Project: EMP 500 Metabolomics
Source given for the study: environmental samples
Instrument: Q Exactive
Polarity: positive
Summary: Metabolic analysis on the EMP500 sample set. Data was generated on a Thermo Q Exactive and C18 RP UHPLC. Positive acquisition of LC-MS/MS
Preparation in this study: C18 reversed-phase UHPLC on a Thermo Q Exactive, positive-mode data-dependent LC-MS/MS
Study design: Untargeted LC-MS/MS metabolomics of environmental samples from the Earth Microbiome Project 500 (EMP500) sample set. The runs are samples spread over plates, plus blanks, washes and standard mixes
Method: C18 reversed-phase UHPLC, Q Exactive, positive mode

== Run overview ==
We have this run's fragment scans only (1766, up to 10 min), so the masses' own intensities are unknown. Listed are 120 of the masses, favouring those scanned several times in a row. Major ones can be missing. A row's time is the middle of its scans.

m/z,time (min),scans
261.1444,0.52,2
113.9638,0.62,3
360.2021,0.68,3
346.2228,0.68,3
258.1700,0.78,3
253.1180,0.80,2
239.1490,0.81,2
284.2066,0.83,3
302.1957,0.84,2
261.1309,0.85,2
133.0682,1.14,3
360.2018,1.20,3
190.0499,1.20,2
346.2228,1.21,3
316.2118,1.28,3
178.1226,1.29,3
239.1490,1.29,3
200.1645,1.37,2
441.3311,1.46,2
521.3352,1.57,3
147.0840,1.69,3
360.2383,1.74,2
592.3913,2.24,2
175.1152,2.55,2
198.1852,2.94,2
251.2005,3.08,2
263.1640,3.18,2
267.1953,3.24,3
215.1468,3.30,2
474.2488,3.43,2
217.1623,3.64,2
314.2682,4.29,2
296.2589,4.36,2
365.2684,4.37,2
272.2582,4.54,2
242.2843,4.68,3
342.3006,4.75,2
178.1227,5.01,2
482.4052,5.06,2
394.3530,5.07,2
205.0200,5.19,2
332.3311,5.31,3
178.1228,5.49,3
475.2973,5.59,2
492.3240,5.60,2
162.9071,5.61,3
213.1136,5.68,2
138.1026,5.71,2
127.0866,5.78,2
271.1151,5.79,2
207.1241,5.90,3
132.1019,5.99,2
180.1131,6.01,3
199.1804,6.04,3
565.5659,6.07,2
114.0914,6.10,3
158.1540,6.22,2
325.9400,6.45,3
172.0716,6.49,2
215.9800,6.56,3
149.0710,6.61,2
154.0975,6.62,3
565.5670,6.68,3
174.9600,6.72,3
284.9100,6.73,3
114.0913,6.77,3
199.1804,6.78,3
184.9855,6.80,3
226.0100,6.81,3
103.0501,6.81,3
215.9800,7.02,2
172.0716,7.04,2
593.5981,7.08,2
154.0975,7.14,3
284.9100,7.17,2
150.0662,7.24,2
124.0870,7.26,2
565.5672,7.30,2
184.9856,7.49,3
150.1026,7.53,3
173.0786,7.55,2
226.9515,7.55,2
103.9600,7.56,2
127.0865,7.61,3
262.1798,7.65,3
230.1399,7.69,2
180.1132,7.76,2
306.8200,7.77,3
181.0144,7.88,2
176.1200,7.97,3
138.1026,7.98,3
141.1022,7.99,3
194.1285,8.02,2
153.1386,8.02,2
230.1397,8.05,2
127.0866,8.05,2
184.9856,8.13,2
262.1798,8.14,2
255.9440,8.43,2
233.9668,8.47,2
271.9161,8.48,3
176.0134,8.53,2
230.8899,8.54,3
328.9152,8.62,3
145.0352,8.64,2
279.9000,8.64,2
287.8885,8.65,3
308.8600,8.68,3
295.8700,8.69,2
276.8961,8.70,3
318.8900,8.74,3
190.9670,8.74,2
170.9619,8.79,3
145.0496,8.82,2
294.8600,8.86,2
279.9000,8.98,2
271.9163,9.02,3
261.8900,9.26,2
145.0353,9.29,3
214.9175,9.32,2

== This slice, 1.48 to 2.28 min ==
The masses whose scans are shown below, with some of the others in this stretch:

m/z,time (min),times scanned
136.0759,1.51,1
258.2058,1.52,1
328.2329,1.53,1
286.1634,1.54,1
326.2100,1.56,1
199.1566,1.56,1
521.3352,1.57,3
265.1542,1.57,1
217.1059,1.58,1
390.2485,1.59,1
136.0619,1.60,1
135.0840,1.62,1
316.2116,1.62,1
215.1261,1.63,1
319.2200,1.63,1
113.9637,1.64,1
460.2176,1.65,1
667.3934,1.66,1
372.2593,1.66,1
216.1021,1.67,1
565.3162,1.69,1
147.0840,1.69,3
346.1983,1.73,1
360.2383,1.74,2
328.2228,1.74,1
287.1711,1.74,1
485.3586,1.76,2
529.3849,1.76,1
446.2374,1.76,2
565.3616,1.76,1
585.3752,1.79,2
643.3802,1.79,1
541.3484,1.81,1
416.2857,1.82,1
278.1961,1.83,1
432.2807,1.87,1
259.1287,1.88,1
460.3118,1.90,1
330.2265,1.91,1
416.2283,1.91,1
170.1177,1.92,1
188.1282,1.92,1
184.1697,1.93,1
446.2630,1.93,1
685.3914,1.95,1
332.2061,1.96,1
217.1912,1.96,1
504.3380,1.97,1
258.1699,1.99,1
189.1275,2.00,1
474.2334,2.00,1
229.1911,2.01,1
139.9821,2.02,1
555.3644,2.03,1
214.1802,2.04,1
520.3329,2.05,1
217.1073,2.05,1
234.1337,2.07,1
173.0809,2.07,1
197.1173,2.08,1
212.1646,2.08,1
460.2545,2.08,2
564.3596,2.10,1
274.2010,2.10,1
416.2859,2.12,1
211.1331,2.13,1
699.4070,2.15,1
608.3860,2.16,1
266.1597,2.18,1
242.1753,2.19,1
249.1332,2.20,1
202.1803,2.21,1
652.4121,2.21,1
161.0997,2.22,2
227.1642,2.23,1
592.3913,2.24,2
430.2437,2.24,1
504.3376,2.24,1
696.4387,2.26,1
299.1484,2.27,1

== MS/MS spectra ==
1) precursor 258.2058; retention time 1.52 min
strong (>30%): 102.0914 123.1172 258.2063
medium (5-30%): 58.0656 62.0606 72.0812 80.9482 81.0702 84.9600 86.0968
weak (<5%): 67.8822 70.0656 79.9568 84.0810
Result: C14H28NO3+; most likely C14H27NO3 as [M+H]+. No structure assigned. Confidence 0.74.
Assigned peaks: 58.0656 = C3H8N+; 62.0606 = C2H8NO+; 70.0656 = C4H8N+; 72.0812 = C4H10N+; 81.0702 = C6H9+; 84.0810 = C5H10N+; 86.0968 = C5H12N+; 102.0914 = C5H12NO+; 123.1172 = C9H15+; 258.2063 = C14H28NO3+ (precursor)
Possible structures for C14H27NO3 [M+H]+ (probability): 0.06 CCC(=O)OC1CC(C)(C)N(CCO)C(C)(C)C1 (in silico); 0.06 CCOC(=O)C1CC(C)(C)N(CCO)C(C)(C)C1; 0.88 not listed

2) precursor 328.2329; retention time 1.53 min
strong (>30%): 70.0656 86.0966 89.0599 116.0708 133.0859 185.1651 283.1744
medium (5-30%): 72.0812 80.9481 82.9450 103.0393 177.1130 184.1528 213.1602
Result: Best ion formula, uncertain: C14H34NO7+. Confidence 0.70.
Assigned peaks: 89.0599 = C4H9O2+; 103.0393 = C4H7O3+; 133.0859 = C6H13O3+; 177.1130 = C8H17O4+; 283.1744 = C12H27O7+

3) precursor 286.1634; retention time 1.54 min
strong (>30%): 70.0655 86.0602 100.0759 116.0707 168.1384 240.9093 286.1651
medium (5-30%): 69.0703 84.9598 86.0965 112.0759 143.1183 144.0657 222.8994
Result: Best ion formula, uncertain: C14H24NO5+. This scan alone may not settle the call. Confidence 0.63.
Assigned peaks: 69.0703 = C5H9+; 70.0655 = C4H8N+; 86.0602 = C4H8NO+; 86.0965 = C5H12N+; 100.0759 = C5H10NO+; 112.0759 = C6H10NO+; 116.0707 = C5H10NO2+; 144.0657 = C6H10NO3+; 168.1384 = C10H18NO+; 286.1651 = C14H24NO5+ (precursor)

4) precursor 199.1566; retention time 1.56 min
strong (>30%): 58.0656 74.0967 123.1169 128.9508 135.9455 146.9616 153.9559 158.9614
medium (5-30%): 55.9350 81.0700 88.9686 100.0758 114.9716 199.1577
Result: Best ion formula, uncertain: C9H19N4O+. The call may need more than this one scan. Much of the strong signal is not assigned to this ion.

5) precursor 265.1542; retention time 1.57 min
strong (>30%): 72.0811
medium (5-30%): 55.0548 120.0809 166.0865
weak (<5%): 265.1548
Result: Likely Valylphenylalanine, CC(C)C(N)C(=O)NC(Cc1ccccc1)C(=O)O or a close isomer (C14H20N2O3, [M+H]+). Confidence 0.77. Likely class: Carboxylic acids and derivatives.
Assigned peaks: 55.0548 = C4H7+; 72.0811 = C4H10N+; 120.0809 = C8H10N+; 166.0865 = C9H12NO2+; 265.1548 = C14H21N2O3+ (precursor)

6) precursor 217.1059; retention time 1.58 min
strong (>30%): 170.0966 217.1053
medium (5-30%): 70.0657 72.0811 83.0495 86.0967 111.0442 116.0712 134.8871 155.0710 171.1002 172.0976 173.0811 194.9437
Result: Best ion formula, uncertain: C9H14N4NaO+. This scan alone may not settle the call.

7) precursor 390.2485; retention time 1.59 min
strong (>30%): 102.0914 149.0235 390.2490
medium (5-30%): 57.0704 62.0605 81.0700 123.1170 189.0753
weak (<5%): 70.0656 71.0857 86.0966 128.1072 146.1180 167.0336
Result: C19H36NO7+; most likely C19H35NO7 as [M+H]+. No structure assigned. Confidence 0.82.
Assigned peaks: 57.0704 = C4H9+; 62.0605 = C2H8NO+; 71.0857 = C5H11+; 81.0700 = C6H9+; 102.0914 = C5H12NO+; 123.1170 = C9H15+; 149.0235 = C8H5O3+; 189.0753 = C8H13O5+; 390.2490 = C19H36NO7+ (precursor)
Possible structures for C19H35NO7 [M+H]+ (probability): 0.16 CC1(C)CC(OC(=O)CCC(=O)OCCOCCO)CC(C)(C)N1CCO (in silico); 0.84 not listed

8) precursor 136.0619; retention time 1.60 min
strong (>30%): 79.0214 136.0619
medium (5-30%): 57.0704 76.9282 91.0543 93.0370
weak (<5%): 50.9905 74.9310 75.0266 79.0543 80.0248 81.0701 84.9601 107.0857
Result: Best ion formula, uncertain: C5H6N5+. Much of the strong signal is not assigned to this ion.

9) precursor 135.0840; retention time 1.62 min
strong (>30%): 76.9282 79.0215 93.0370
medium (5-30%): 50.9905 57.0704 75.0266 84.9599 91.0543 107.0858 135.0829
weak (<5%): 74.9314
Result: C6H15OS+; most likely C6H14OS as [M+H]+. No structure assigned. Confidence 0.89.
Assigned peaks: 50.9905 = H3OS+; 57.0704 = C4H9+; 75.0266 = C3H7S+; 79.0215 = C2H7OS+; 93.0370 = C3H9OS+; 135.0829 = C6H15OS+ (precursor)

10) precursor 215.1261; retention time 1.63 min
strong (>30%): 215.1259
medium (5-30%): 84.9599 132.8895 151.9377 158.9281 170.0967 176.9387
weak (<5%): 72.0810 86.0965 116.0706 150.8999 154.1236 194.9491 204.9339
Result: Reads as inorganic or metal-containing ion. This scan alone may not settle the call. Confidence 0.76.

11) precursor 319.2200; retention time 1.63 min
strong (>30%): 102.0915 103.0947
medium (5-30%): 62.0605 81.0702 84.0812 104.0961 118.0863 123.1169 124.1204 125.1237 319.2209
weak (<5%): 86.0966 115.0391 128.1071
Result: Low-mass fragments fit 123.1169 C9H15+, 118.0863 C5H12NO2+, 84.0812 C5H10N+, 81.0702 C6H9+, 62.0605 C2H8NO+. No confident formula. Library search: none.

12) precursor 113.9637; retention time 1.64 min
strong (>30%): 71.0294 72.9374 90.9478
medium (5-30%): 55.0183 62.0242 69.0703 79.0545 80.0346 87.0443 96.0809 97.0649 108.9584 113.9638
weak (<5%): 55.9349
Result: Reads as iron adduct ion (FeC2H4NO+). This scan alone may not settle the call. Confidence 0.95.

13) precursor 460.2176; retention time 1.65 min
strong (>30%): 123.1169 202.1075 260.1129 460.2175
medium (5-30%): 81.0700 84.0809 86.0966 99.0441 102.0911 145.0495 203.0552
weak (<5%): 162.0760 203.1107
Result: Best ion formula, uncertain: C21H34NO10+. Confidence 0.58.
Assigned peaks: 81.0700 = C6H9+; 84.0809 = C5H10N+; 86.0966 = C5H12N+; 99.0441 = C5H7O2+; 102.0911 = C5H12NO+; 123.1169 = C9H15+; 145.0495 = C6H9O4+; 202.1075 = C9H16NO4+; 203.0552 = C8H11O6+; 260.1129 = C11H18NO6+; 460.2175 = C21H34NO10+ (precursor)
Possible structures for C21H33NO10 [M+H]+ (probability): 0.11 CC1(C)CC(OC(=O)CCC(=O)O)CC(C)(C)N1CCOC(=O)CCC(=O)OCC(=O)O (in silico); 0.89 not listed

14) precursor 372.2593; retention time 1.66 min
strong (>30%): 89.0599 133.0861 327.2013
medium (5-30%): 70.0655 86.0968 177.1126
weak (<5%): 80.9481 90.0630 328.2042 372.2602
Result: C16H38NO8+; most likely C16H34O8 as [M+NH4]+. No structure assigned. Confidence 0.86. Likely class: Organooxygen compounds.
Assigned peaks: 89.0599 = C4H9O2+; 133.0861 = C6H13O3+; 177.1126 = C8H17O4+; 327.2013 = C14H31O8+; 372.2602 = C16H38NO8+ (precursor)

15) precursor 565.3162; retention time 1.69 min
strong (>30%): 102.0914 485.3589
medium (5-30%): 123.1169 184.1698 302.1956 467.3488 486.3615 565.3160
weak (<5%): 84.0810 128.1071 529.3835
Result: Precursor loses SO3 to 485.3589. Low-mass fragments fit 123.1169 C9H15+. No confident formula. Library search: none.

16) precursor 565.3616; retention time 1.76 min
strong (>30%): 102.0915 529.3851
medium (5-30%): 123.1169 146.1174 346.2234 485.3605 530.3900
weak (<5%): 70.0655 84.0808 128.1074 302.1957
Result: Precursor loses HCl to 529.3851. Low-mass fragments fit 123.1169 C9H15+. No confident formula. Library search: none.

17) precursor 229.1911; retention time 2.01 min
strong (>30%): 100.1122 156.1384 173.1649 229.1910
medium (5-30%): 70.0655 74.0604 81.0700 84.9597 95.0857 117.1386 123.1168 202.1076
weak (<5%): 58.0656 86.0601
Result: Ion formula C12H25N2O2+; adduct and structure open. Confidence 1.00. Likely class: Carboxylic acids and derivatives.
Assigned peaks: 58.0656 = C3H8N+; 70.0655 = C4H8N+; 74.0604 = C3H8NO+; 81.0700 = C6H9+; 86.0601 = C4H8NO+; 95.0857 = C7H11+; 100.1122 = C6H14N+; 117.1386 = C6H17N2+; 123.1168 = C9H15+; 156.1384 = C9H18NO+; 173.1649 = C9H21N2O+; 229.1910 = C12H25N2O2+ (precursor)

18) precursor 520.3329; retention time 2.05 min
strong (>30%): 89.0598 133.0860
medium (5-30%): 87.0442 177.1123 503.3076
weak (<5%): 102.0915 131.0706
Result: C22H46O12, seen as [M+NH4]+. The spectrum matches undecaethylene glycol, O(CCO)CCOCCOCCOCCOCCOCCOCCOCCOCCOCCO (MSI level 2). Stereochemistry is not determined. Belongs to Organic oxygen compounds > Organooxygen compounds.
Assigned peaks: 87.0442 = C4H7O2+; 89.0598 = C4H9O2+; 131.0706 = C6H11O3+; 133.0860 = C6H13O3+; 177.1123 = C8H17O4+; 503.3076 = C22H47O12+

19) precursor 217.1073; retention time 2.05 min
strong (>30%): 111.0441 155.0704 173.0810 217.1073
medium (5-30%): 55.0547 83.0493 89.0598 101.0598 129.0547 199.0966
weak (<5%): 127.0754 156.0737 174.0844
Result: Ion formula C10H17O5+; adduct and structure open. Confidence 0.99.
Assigned peaks: 55.0547 = C4H7+; 83.0493 = C5H7O+; 89.0598 = C4H9O2+; 101.0598 = C5H9O2+; 111.0441 = C6H7O2+; 127.0754 = C7H11O2+; 129.0547 = C6H9O3+; 155.0704 = C8H11O3+; 173.0810 = C8H13O4+; 199.0966 = C10H15O4+; 217.1073 = C10H17O5+ (precursor)

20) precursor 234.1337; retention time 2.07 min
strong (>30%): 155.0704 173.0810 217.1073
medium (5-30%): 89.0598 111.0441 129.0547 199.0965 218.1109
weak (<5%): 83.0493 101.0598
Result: Ion formula C10H20NO5+; adduct and structure open. Confidence 1.00.
Assigned peaks: 89.0598 = C4H9O2+; 101.0598 = C5H9O2+; 111.0441 = C6H7O2+; 129.0547 = C6H9O3+; 155.0704 = C8H11O3+; 173.0810 = C8H13O4+; 199.0965 = C10H15O4+; 217.1073 = C10H17O5+

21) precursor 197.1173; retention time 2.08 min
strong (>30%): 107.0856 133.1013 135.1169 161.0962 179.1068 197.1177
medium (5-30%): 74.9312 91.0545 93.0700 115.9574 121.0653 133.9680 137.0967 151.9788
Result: [M+H]+ of C11H16O3. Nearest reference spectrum Loliolide, CC1(C)CC(O)CC2(C)OC(=O)C=C12; the fit is partial, so an isomer is as likely.
Assigned peaks: 91.0545 = C7H7+; 93.0700 = C7H9+; 107.0856 = C8H11+; 121.0653 = C8H9O+; 133.1013 = C10H13+; 135.1169 = C10H15+; 137.0967 = C9H13O+; 161.0962 = C11H13O+; 179.1068 = C11H15O2+; 197.1177 = C11H17O3+ (precursor)

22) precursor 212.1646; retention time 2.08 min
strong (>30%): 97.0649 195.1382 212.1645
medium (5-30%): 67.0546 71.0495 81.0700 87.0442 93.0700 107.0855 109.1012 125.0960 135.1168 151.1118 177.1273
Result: Ion formula C12H22NO2+; adduct and structure open. Confidence 0.99.
Assigned peaks: 67.0546 = C5H7+; 71.0495 = C4H7O+; 81.0700 = C6H9+; 87.0442 = C4H7O2+; 93.0700 = C7H9+; 97.0649 = C6H9O+; 107.0855 = C8H11+; 109.1012 = C8H13+; 125.0960 = C8H13O+; 135.1168 = C10H15+; 151.1118 = C10H15O+; 177.1273 = C12H17O+; 195.1382 = C12H19O2+; 212.1645 = C12H22NO2+ (precursor)

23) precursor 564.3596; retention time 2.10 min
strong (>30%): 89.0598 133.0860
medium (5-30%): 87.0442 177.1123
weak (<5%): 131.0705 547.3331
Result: C24H50O13, seen as [M+NH4]+. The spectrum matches dodecaethylene glycol, OCCOCCOCCOCCOCCOCCOCCOCCOCCOCCOCCOCCO (MSI level 2).
Assigned peaks: 87.0442 = C4H7O2+; 89.0598 = C4H9O2+; 131.0705 = C6H11O3+; 133.0860 = C6H13O3+; 177.1123 = C8H17O4+; 547.3331 = C24H51O13+

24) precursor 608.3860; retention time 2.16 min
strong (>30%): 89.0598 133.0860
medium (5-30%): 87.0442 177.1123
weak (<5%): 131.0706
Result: C26H54O14, [M+NH4]+: HO-PEG13-OH or an isomer (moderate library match). OCCOCCOCCOCCOCCOCCOCCOCCOCCOCCOCCOCCOCCO.
Assigned peaks: 87.0442 = C4H7O2+; 89.0598 = C4H9O2+; 133.0860 = C6H13O3+; 177.1123 = C8H17O4+

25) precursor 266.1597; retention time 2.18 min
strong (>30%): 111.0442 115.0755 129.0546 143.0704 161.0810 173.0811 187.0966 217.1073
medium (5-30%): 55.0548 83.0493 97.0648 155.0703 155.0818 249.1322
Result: Ion formula C11H24NO6+; adduct and structure open. Confidence 1.00.
Assigned peaks: 55.0548 = C4H7+; 83.0493 = C5H7O+; 97.0648 = C6H9O+; 111.0442 = C6H7O2+; 115.0755 = C6H11O2+; 129.0546 = C6H9O3+; 143.0704 = C7H11O3+; 155.0703 = C8H11O3+; 161.0810 = C7H13O4+; 173.0811 = C8H13O4+; 187.0966 = C9H15O4+; 217.1073 = C10H17O5+; 249.1322 = C11H21O6+

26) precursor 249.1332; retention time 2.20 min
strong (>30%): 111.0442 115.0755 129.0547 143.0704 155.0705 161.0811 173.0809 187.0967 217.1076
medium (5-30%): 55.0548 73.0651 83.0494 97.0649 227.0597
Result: C11H21O6+; most likely C11H20O6 as [M+H]+. No structure assigned. Confidence 0.98.
Assigned peaks: 55.0548 = C4H7+; 73.0651 = C4H9O+; 83.0494 = C5H7O+; 97.0649 = C6H9O+; 111.0442 = C6H7O2+; 115.0755 = C6H11O2+; 129.0547 = C6H9O3+; 143.0704 = C7H11O3+; 155.0705 = C8H11O3+; 161.0811 = C7H13O4+; 173.0809 = C8H13O4+; 187.0967 = C9H15O4+; 217.1076 = C10H17O5+
Possible structures for C11H20O6 [M+H]+ (probability): 0.13 6-O-[2-(2-hydroxyethoxy)ethyl] 1-O-methyl hexanedioate, COC(=O)CCCCC(=O)OCCOCCO (in silico); 0.04 O=C(O)CCCCCC(=O)OCCOCCO (in silico); 0.83 not listed

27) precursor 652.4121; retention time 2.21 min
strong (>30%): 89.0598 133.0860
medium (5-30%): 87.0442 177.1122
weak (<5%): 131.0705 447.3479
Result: Level 3: C28H58O15 | [M+NH4]+ | HO-PEG14-OH or isomer | OCCOCCOCCOCCOCCOCCOCCOCCOCCOCCOCCOCCOCCOCCO.
Assigned peaks: 87.0442 = C4H7O2+; 89.0598 = C4H9O2+; 131.0705 = C6H11O3+; 133.0860 = C6H13O3+; 177.1122 = C8H17O4+

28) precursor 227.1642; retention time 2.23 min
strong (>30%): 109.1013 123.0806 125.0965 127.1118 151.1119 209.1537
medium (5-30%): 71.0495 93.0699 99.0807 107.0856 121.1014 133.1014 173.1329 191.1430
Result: Ion formula C13H23O3+; adduct and structure open. Confidence 1.00.
Assigned peaks: 71.0495 = C4H7O+; 93.0699 = C7H9+; 99.0807 = C6H11O+; 107.0856 = C8H11+; 109.1013 = C8H13+; 121.1014 = C9H13+; 123.0806 = C8H11O+; 125.0965 = C8H13O+; 127.1118 = C8H15O+; 133.1014 = C10H13+; 151.1119 = C10H15O+; 173.1329 = C13H17+; 191.1430 = C13H19O+; 209.1537 = C13H21O2+

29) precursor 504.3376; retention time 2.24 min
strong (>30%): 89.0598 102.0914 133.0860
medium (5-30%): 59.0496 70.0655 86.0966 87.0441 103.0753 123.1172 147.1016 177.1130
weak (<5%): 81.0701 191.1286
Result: Ion formula C22H50NO11+; adduct and structure open. Confidence 0.95. Likely class: Organooxygen compounds.
Assigned peaks: 59.0496 = C3H7O+; 81.0701 = C6H9+; 87.0441 = C4H7O2+; 89.0598 = C4H9O2+; 103.0753 = C5H11O2+; 123.1172 = C9H15+; 133.0860 = C6H13O3+; 147.1016 = C7H15O3+; 177.1130 = C8H17O4+; 191.1286 = C9H19O4+

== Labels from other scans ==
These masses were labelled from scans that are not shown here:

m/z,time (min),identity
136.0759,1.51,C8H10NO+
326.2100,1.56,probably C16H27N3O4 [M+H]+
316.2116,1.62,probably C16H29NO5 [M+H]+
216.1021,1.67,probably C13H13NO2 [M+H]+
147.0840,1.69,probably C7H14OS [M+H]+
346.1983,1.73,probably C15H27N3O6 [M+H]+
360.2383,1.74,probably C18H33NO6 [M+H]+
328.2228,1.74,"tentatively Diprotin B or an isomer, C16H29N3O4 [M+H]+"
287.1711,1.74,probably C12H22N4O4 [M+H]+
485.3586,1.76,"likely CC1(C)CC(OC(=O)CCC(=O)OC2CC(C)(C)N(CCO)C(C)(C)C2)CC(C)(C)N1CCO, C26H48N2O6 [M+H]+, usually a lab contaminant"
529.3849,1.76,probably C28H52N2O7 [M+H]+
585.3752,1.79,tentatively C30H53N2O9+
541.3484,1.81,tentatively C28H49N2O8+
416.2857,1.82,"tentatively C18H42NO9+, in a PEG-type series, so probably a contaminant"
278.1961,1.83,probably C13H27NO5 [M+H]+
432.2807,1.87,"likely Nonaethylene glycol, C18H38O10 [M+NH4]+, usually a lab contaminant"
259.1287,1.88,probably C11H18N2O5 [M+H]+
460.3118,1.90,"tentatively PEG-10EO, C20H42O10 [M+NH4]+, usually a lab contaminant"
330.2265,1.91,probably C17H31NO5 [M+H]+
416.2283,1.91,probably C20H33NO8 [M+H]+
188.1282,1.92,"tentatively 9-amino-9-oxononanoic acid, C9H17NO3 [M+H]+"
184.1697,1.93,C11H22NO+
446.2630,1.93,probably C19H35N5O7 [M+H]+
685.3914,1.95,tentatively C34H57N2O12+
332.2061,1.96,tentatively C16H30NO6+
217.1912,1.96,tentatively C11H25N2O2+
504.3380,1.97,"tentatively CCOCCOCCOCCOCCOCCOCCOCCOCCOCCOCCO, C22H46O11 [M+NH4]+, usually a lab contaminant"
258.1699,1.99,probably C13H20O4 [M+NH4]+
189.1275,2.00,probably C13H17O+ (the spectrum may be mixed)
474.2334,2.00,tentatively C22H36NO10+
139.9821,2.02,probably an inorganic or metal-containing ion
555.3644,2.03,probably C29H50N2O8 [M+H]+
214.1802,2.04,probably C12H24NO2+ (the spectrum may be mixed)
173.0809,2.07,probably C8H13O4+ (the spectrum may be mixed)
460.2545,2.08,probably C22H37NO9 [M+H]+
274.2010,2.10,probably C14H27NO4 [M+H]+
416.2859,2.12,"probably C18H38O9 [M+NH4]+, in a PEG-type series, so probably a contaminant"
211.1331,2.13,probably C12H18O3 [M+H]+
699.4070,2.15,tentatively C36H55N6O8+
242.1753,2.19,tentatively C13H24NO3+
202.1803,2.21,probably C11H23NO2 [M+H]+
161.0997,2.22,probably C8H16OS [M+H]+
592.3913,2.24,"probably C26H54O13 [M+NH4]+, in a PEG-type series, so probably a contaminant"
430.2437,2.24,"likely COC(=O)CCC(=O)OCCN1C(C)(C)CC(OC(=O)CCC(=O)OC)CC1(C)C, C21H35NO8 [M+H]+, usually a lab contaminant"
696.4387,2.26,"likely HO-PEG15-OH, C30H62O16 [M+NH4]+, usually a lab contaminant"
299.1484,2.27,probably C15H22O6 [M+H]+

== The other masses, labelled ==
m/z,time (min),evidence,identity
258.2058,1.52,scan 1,probably C14H27NO3 [M+H]+
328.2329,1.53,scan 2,"tentatively C14H34NO7+, in a PEG-type series, so probably a contaminant"
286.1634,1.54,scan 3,tentatively C14H24NO5+
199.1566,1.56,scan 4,tentatively C9H19N4O+ (the spectrum may be mixed)
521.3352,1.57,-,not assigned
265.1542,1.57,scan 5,"likely Valylphenylalanine or an isomer, C14H20N2O3 [M+H]+"
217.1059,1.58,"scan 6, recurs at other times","tentatively C9H14N4NaO+ (perhaps background, or a peak's tail)"
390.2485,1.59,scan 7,probably C19H35NO7 [M+H]+
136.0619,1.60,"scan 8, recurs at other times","tentatively C5H6N5+ (the spectrum may be mixed) (perhaps background, or a peak's tail)"
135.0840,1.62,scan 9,probably C6H14OS [M+H]+
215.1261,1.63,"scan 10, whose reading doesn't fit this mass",not assigned
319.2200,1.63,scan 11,not assigned
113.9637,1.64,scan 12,probably an iron adduct ion
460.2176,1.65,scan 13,tentatively C21H34NO10+
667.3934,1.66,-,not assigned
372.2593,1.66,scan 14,"probably C16H34O8 [M+NH4]+, in a PEG-type series, so probably a contaminant"
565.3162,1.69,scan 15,not assigned
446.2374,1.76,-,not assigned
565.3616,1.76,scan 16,not assigned
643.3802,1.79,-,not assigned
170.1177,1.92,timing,probably [M+H-H2O]+ of the molecule that gives 188.1282 (tentatively 9-amino-9-oxononanoic acid)
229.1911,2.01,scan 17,C12H25N2O2+
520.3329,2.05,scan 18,"putatively undecaethylene glycol, C22H46O12 [M+NH4]+, usually a lab contaminant"
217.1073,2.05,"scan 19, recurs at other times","C10H17O5+ (perhaps background, or a peak's tail)"
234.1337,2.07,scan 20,C10H20NO5+
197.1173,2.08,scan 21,"tentatively Loliolide or an isomer, C11H16O3 [M+H]+"
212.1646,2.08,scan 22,C12H22NO2+
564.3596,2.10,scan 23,"putatively dodecaethylene glycol, C24H50O13 [M+NH4]+, usually a lab contaminant"
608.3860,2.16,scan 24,"tentatively HO-PEG13-OH or an isomer, C26H54O14 [M+NH4]+, usually a lab contaminant"
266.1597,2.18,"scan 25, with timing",probably [M+NH4]+ of the molecule that gives 249.1332 (C11H20O6)
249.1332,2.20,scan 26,probably C11H20O6 [M+H]+
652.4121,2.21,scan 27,"tentatively HO-PEG14-OH or an isomer, C28H58O15 [M+NH4]+, usually a lab contaminant"
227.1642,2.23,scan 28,C13H23O3+
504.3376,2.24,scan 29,"C22H50NO11+, in a PEG-type series, so probably a contaminant"

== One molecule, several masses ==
- At 1.92 min, 2 masses probably come from one molecule, tentatively 9-amino-9-oxononanoic acid (C9H17NO3): 188.1282 [M+H]+ and 170.1177 [M+H-H2O]+.
- At 2.20 min, 2 masses probably come from one molecule, C11H20O6: 249.1332 [M+H]+ and 266.1597 [M+NH4]+.